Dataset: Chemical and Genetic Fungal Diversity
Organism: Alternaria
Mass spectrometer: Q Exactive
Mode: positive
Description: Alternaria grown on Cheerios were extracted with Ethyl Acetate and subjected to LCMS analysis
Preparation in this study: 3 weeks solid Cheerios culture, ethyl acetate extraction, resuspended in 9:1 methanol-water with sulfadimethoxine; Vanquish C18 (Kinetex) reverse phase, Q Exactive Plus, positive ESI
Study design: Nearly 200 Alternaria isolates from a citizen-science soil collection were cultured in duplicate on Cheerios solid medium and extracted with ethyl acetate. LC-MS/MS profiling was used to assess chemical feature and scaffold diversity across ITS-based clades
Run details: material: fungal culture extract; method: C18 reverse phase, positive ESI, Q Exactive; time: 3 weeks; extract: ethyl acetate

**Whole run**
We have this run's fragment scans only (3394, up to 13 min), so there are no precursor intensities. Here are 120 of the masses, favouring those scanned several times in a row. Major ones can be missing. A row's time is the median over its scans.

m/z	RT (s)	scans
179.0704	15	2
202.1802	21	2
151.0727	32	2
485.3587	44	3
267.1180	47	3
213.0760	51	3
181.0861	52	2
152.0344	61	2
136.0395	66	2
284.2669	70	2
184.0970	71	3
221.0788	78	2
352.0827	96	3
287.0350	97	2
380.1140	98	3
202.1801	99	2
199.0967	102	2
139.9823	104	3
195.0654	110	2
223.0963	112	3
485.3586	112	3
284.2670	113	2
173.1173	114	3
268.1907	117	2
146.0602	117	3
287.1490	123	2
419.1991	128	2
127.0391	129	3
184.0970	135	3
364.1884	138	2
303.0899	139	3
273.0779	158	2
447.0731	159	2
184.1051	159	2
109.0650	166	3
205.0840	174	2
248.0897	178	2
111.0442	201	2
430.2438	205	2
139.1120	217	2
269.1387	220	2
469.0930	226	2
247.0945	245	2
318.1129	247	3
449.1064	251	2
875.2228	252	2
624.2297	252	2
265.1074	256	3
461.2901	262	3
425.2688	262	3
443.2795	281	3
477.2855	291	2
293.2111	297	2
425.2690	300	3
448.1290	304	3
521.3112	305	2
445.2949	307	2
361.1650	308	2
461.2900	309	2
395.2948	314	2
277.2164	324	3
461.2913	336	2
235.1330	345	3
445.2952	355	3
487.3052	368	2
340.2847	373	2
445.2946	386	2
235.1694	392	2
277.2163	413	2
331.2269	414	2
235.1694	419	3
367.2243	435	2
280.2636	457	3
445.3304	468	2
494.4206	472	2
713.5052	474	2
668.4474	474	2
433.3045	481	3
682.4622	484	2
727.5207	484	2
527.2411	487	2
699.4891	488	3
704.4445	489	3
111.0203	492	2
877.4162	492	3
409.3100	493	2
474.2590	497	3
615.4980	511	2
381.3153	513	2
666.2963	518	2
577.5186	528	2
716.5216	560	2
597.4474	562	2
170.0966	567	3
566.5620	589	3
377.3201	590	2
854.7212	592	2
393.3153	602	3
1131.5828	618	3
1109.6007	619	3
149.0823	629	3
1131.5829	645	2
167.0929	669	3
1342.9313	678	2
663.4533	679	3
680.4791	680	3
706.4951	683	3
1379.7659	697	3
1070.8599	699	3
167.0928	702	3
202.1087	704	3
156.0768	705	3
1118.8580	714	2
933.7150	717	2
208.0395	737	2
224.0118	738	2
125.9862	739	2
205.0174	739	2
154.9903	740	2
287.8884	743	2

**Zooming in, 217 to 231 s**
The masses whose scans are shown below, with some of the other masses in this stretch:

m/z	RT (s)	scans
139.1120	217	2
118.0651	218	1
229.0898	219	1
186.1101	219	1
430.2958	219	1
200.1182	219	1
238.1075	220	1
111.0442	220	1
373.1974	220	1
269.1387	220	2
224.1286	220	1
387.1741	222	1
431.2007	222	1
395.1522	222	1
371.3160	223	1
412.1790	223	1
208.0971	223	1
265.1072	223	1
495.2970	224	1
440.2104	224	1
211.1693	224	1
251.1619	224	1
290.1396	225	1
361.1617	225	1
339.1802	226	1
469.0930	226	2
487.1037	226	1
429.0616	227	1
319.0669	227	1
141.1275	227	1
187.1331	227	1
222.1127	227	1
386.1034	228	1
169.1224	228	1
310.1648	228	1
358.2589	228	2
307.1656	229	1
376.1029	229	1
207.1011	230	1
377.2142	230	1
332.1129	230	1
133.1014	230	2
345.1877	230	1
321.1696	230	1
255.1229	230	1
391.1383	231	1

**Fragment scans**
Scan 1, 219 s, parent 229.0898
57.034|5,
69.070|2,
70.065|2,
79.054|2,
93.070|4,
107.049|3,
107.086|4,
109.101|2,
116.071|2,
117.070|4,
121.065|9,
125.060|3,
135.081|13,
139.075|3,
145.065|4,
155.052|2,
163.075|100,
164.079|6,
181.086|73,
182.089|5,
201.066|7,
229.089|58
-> C11H17O3S+; most likely C11H16O3S as [M+H]+. No structure assigned.
Peak formulas, by exact mass: 229.089 C11H17O3S+ (precursor); 181.086 C10H13O3+; 163.075 C10H11O2+; 145.065 C10H9O+; 135.081 C9H11O+; 121.065 C8H9O+; 117.070 C9H9+; 107.086 C8H11+; 93.070 C7H9+; 57.034 C3H5O+

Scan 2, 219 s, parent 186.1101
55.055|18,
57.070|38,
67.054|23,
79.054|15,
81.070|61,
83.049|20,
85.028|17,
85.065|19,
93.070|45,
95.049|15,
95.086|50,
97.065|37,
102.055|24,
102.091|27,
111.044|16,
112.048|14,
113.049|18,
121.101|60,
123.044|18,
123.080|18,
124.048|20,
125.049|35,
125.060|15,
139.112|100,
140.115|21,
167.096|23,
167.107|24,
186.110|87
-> Low-mass fragments fit 102.091 C5H12NO+, 57.070 C4H9+.

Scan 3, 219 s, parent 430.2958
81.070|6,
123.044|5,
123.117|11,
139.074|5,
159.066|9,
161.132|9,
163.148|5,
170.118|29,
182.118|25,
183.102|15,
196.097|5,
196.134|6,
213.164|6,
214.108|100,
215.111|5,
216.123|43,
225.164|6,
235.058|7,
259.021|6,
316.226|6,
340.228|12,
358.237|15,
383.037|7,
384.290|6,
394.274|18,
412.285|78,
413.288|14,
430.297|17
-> Level 3: C26H39NO4 | [M+H]+ | CCC(C)c1c(O)c(C(=O)C2C3C(C)CC(C)CC3C=CC2C2(C)OC2C)c(O)n1C or isomer.
Peak formulas, by exact mass: 430.297 C26H40NO4+ (precursor); 412.285 C26H38NO3+; 394.274 C26H36NO2+; 384.290 C25H38NO2+; 358.237 C22H32NO3+; 340.228 C22H30NO2+; 225.164 C17H21+; 214.108 C10H16NO4+; 213.164 C16H21+; 196.134 C11H18NO2+; 196.097 C10H14NO3+; 182.118 C10H16NO2+; 170.118 C9H16NO2+; 163.148 C12H19+; 161.132 C12H17+; 81.070 C6H9+

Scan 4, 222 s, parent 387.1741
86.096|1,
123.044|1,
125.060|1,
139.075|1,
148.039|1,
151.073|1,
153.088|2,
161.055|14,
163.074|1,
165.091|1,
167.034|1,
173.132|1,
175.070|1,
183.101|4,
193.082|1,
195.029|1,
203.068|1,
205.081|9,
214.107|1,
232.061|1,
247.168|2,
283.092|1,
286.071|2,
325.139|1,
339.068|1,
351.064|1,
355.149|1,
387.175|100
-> Low-mass fragments fit 123.044 C7H7O2+, 86.096 C5H12N+.

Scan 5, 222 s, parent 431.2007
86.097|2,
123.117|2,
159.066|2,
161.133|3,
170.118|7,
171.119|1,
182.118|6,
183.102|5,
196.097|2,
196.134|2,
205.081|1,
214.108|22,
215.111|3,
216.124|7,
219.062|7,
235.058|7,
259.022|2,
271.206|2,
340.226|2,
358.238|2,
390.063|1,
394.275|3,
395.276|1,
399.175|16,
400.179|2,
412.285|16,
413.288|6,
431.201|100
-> Losses from the precursor: CH4O to 399.175. Low-mass fragments fit 170.118 C9H16NO2+, 161.133 C12H17+, 159.066 C7H11O4+, 123.117 C9H15+, 86.097 C5H12N+.

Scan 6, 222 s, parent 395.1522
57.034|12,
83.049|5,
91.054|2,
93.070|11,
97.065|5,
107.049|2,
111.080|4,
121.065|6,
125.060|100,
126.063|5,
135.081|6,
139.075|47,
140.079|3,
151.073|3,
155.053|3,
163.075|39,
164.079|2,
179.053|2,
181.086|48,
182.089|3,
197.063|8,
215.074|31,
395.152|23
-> Tentative composition C20H27O6S+. This ion alone may not settle the call.
Peak formulas, by exact mass: 395.152 C20H27O6S+ (precursor); 215.074 C10H15O3S+; 197.063 C10H13O2S+; 181.086 C10H13O3+; 163.075 C10H11O2+; 139.075 C8H11O2+; 135.081 C9H11O+; 125.060 C7H9O2+; 121.065 C8H9O+; 97.065 C6H9O+; 93.070 C7H9+; 83.049 C5H7O+; 57.034 C3H5O+

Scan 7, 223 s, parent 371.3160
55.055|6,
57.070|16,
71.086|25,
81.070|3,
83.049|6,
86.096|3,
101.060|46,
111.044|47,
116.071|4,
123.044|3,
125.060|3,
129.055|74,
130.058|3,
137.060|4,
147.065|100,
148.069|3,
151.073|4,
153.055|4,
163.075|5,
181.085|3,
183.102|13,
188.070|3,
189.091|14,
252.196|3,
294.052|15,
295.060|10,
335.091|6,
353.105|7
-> Level 3: C22H42O4 | [M+H]+ | Di(2-ethylhexyl) adipate or isomer | CCCCC(CC)COC(=O)CCCCC(=O)OCC(CC)CCCC. Belongs to Lipids and lipid-like molecules / Fatty Acyls.
Peak formulas, by exact mass: 147.065 C6H11O4+; 129.055 C6H9O3+; 111.044 C6H7O2+; 101.060 C5H9O2+; 71.086 C5H11+; 57.070 C4H9+; 55.055 C4H7+

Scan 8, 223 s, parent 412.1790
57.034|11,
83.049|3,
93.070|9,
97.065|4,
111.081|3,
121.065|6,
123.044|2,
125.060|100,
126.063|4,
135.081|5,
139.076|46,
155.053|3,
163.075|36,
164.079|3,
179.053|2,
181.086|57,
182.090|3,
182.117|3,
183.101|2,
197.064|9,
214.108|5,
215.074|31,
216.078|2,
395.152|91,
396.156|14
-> C20H30NO6S+; most likely C20H26O6S as [M+NH4]+. No structure assigned.
Peak formulas, by exact mass: 395.152 C20H27O6S+; 215.074 C10H15O3S+; 214.108 C10H16NO4+; 197.064 C10H13O2S+; 181.086 C10H13O3+; 163.075 C10H11O2+; 139.076 C8H11O2+; 135.081 C9H11O+; 125.060 C7H9O2+; 121.065 C8H9O+; 93.070 C7H9+; 57.034 C3H5O+

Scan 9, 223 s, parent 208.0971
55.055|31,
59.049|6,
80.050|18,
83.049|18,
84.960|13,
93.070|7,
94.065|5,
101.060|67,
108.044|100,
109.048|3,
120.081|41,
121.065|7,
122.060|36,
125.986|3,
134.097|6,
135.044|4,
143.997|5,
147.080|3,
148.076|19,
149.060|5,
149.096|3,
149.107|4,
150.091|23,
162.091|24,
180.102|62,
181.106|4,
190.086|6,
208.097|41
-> Composition C11H14NO3+; not identified further.
Peak formulas, by exact mass: 208.097 C11H14NO3+ (precursor); 190.086 C11H12NO2+; 180.102 C10H14NO2+; 162.091 C10H12NO+; 150.091 C9H12NO+; 149.060 C9H9O2+; 148.076 C9H10NO+; 134.097 C9H12N+; 122.060 C7H8NO+; 121.065 C8H9O+; 120.081 C8H10N+; 108.044 C6H6NO+; 101.060 C5H9O2+; 94.065 C6H8N+; 93.070 C7H9+; 83.049 C5H7O+; 80.050 C5H6N+; 59.049 C3H7O+; 55.055 C4H7+
Possible structures (probability): 5-[2-formyl-5-(hydroxymethyl)pyrrol-1-yl]pentanoic acid, O=Cc1ccc(CO)n1CCCCC(=O)O as [M+H-H2O]+ (in silico) (6%); CC(C)C1C(=O)OCc2ccc(C=O)n21 as [M+H]+ (6%); CC(CC(=O)O)Cn1c(C=O)ccc1CO as [M+H-H2O]+ (in silico) (3%); not listed (85%)

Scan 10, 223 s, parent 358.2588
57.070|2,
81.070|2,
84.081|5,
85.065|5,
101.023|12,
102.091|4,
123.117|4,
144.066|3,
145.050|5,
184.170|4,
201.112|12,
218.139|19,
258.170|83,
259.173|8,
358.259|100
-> C19H36NO5+; most likely C19H35NO5 as [M+H]+. No structure assigned.
Peak formulas, by exact mass: 358.259 C19H36NO5+ (precursor); 258.170 C13H24NO4+; 218.139 C10H20NO4+; 201.112 C10H17O4+; 184.170 C11H22NO+; 145.050 C6H9O4+; 123.117 C9H15+; 102.091 C5H12NO+; 101.023 C4H5O3+; 85.065 C5H9O+; 84.081 C5H10N+
Possible structures for C19H35NO5 [M+H]+ (probability): CCCCOC(=O)CCC(=O)OCCN1C(C)(C)CC(O)CC1(C)C (in silico) (20%); CC(C)COC(=O)CCC(=O)OCCN1C(C)(C)CC(O)CC1(C)C (in silico) (3%); not listed (77%)

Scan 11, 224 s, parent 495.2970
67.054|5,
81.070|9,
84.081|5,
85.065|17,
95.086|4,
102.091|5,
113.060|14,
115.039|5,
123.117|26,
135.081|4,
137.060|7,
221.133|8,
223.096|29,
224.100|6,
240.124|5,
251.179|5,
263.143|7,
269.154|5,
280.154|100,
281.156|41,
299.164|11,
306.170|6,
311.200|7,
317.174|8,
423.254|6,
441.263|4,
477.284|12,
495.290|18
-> Tentative composition C28H39N4O4+. This spectrum alone may not be enough to confirm it.
Peak formulas, by exact mass: 317.174 C19H25O4+; 311.200 C21H27O2+; 306.170 C17H24NO4+; 299.164 C19H23O3+; 280.154 C15H22NO4+; 269.154 C18H21O2+; 263.143 C19H19O+; 251.179 C19H23+; 240.124 C12H18NO4+; 223.096 C12H15O4+; 221.133 C17H17+; 137.060 C8H9O2+; 135.081 C9H11O+; 123.117 C9H15+; 115.039 C5H7O3+; 113.060 C6H9O2+; 102.091 C5H12NO+; 95.086 C7H11+; 85.065 C5H9O+; 84.081 C5H10N+; 81.070 C6H9+; 67.054 C5H7+
Possible structures for C28H38N4O4 [M+H]+ (probability): O=C1CC2NCCCNCCCCN(CCCN1)C(=O)CCc1ccc(O)c(c1)Oc1ccc2cc1 (in silico) (10%); not listed (90%)

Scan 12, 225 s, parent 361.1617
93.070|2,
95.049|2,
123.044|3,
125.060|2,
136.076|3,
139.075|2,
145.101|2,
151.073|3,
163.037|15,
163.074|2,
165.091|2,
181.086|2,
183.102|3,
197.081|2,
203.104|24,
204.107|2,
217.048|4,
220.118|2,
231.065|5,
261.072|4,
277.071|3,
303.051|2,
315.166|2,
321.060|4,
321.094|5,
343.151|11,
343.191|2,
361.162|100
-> C18H26NaO6+; most likely C18H26O6 as [M+Na]+. No structure assigned.
Peak formulas, by exact mass: 361.162 C18H26NaO6+ (precursor); 343.151 C18H24NaO5+; 217.048 C10H10NaO4+; 203.104 C11H16NaO2+; 197.081 C10H13O4+; 183.102 C10H15O3+; 181.086 C10H13O3+; 165.091 C10H13O2+; 163.037 C7H8NaO3+; 151.073 C7H12NaO2+; 145.101 C11H13+; 139.075 C8H11O2+; 125.060 C7H9O2+; 123.044 C7H7O2+; 95.049 C6H7O+; 93.070 C7H9+

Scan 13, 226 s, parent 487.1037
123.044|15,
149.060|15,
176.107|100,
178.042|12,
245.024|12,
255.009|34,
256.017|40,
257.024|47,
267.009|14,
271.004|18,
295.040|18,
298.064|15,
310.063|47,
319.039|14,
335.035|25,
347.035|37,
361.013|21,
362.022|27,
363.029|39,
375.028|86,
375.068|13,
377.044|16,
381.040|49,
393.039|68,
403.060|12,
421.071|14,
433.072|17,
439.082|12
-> Likely metal adduct ion.

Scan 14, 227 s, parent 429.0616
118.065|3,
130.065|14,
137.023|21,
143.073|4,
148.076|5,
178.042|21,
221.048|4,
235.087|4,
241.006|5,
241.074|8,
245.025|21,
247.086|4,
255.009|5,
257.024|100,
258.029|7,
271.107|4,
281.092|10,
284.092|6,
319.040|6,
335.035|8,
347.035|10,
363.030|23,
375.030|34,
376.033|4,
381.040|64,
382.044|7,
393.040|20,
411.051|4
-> Likely metal adduct ion.

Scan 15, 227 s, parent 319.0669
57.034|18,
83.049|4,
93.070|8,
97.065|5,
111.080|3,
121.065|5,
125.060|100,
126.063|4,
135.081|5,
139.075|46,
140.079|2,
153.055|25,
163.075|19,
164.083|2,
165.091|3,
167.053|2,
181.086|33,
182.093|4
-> Low-mass fragments fit 153.055 C8H9O3+, 125.060 C7H9O2+, 93.070 C7H9+, 57.034 C3H5O+. Candidate ion formulas, none certain: C12H15O10+, score 0.23.

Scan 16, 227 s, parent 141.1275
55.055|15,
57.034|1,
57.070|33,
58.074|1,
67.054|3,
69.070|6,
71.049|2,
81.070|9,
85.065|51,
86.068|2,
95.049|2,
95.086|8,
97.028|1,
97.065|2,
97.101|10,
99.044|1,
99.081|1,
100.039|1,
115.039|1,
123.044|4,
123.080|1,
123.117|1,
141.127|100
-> Composition C9H17O+; not identified further.
Peak formulas, by exact mass: 141.127 C9H17O+ (precursor); 97.101 C7H13+; 95.086 C7H11+; 85.065 C5H9O+; 81.070 C6H9+; 71.049 C4H7O+; 69.070 C5H9+; 67.054 C5H7+; 57.070 C4H9+; 55.055 C4H7+

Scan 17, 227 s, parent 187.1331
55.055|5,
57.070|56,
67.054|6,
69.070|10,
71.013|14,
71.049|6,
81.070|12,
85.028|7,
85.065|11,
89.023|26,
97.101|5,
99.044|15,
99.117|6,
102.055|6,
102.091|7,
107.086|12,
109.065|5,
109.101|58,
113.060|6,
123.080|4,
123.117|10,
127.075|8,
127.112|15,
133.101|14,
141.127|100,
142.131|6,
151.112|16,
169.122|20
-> C10H19O3+; most likely C10H18O3 as [M+H]+. No structure assigned.
Peak formulas, by exact mass: 169.122 C10H17O2+; 151.112 C10H15O+; 141.127 C9H17O+; 133.101 C10H13+; 127.112 C8H15O+; 127.075 C7H11O2+; 123.117 C9H15+; 123.080 C8H11O+; 113.060 C6H9O2+; 109.101 C8H13+; 109.065 C7H9O+; 107.086 C8H11+; 99.117 C7H15+; 99.044 C5H7O2+; 97.101 C7H13+; 89.023 C3H5O3+; 85.065 C5H9O+; 85.028 C4H5O2+; 81.070 C6H9+; 71.049 C4H7O+; 71.013 C3H3O2+; 69.070 C5H9+; 67.054 C5H7+; 57.070 C4H9+; 55.055 C4H7+

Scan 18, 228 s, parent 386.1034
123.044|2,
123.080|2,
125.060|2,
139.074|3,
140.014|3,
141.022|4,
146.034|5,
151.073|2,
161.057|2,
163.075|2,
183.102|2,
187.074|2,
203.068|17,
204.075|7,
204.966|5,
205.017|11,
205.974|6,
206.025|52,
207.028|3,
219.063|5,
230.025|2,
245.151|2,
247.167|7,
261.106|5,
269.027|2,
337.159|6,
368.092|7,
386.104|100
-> Tentative composition C18H21NNaO5S+.
Peak formulas, by exact mass: 386.104 C18H21NNaO5S+ (precursor); 368.092 C18H19NNaO4S+; 269.027 C15H9O3S+; 219.063 C10H12NaO4+; 206.025 C8H9NNaO2S+; 205.017 C7H9O5S+; 204.075 C10H13NaO3+•; 203.068 C10H12NaO3+; 183.102 C10H15O3+; 141.022 C3H9O4S+; 140.014 C4H7NNaOS+; 125.060 C7H9O2+

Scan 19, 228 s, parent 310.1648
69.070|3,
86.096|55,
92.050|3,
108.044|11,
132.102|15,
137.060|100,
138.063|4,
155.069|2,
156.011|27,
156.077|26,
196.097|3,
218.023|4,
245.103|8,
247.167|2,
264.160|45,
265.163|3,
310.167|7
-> Tentative composition C16H24NO5+. Likely class: Carboxylic acids and derivatives.
Peak formulas, by exact mass: 310.167 C16H24NO5+ (precursor); 264.160 C15H22NO3+; 137.060 C8H9O2+; 132.102 C6H14NO2+; 108.044 C6H6NO+; 86.096 C5H12N+

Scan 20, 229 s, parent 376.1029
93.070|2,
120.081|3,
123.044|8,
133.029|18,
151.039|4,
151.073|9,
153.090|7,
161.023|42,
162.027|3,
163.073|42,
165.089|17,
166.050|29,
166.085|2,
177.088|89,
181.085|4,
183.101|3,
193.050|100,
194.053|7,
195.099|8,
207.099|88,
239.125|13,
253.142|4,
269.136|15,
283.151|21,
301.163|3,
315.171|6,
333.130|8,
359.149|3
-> C18H18NO8+; most likely C18H17NO8 as [M+H]+. No structure assigned. Some main peaks are unassigned, so the spectrum may be mixed.

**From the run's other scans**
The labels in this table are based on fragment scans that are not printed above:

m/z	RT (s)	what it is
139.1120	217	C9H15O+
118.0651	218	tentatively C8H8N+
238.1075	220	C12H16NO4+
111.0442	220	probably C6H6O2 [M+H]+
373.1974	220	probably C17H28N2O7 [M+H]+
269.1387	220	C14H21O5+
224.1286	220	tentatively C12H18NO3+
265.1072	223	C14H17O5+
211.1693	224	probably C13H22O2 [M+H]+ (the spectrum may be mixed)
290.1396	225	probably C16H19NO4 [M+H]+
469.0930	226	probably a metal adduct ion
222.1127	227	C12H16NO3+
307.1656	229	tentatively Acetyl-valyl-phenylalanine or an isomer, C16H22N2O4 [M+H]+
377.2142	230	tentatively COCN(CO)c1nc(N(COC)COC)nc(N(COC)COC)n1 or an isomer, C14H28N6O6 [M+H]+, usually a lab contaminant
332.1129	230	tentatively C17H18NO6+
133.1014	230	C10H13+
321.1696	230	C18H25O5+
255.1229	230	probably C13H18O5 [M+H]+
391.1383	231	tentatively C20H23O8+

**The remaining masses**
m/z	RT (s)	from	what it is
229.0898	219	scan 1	probably C11H16O3S [M+H]+
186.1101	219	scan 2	unknown
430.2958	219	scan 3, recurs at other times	tentatively CCC(C)c1c(O)c(C(=O)C2C3C(C)CC(C)CC3C=CC2C2(C)OC2C)c(O)n1C or an isomer, C26H39NO4 [M+H]+ (perhaps background, or a peak's tail)
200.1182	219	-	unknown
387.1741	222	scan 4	unknown
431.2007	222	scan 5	unknown
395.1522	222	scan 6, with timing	probably [M+H]+ of the molecule that gives 412.1790 (C20H26O6S)
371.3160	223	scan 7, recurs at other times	tentatively Di(2-ethylhexyl) adipate or an isomer, C22H42O4 [M+H]+, usually a lab contaminant (perhaps background, or a peak's tail)
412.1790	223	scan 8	probably C20H26O6S [M+NH4]+
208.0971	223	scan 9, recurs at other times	C11H14NO3+ (perhaps background, or a peak's tail)
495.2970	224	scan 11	tentatively C28H39N4O4+
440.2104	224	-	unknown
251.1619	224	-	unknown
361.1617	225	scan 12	probably C18H26O6 [M+Na]+
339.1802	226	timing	probably [M+H]+ of the molecule that gives 361.1617 (C18H26O6)
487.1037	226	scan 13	probably a metal adduct ion
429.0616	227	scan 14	probably a metal adduct ion
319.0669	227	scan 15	unknown
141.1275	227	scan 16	C9H17O+
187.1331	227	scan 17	probably C10H18O3 [M+H]+
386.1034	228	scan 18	tentatively C18H21NNaO5S+
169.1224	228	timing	probably [M+H-H2O]+ of the molecule that gives 187.1331 (C10H18O3)
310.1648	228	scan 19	tentatively C16H24NO5+
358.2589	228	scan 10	probably C19H35NO5 [M+H]+
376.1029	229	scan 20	probably C18H17NO8 [M+H]+ (the spectrum may be mixed)
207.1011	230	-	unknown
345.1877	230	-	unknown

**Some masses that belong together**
- At 223 s, 2 masses probably come from one molecule, C20H26O6S: 412.1790 [M+NH4]+ and 395.1522 [M+H]+.
- At 225 s, 2 masses probably come from one molecule, C18H26O6: 361.1617 [M+Na]+ and 339.1802 [M+H]+.
- At 227 s, 2 masses probably come from one molecule, C10H18O3: 187.1331 [M+H]+ and 169.1224 [M+H-H2O]+.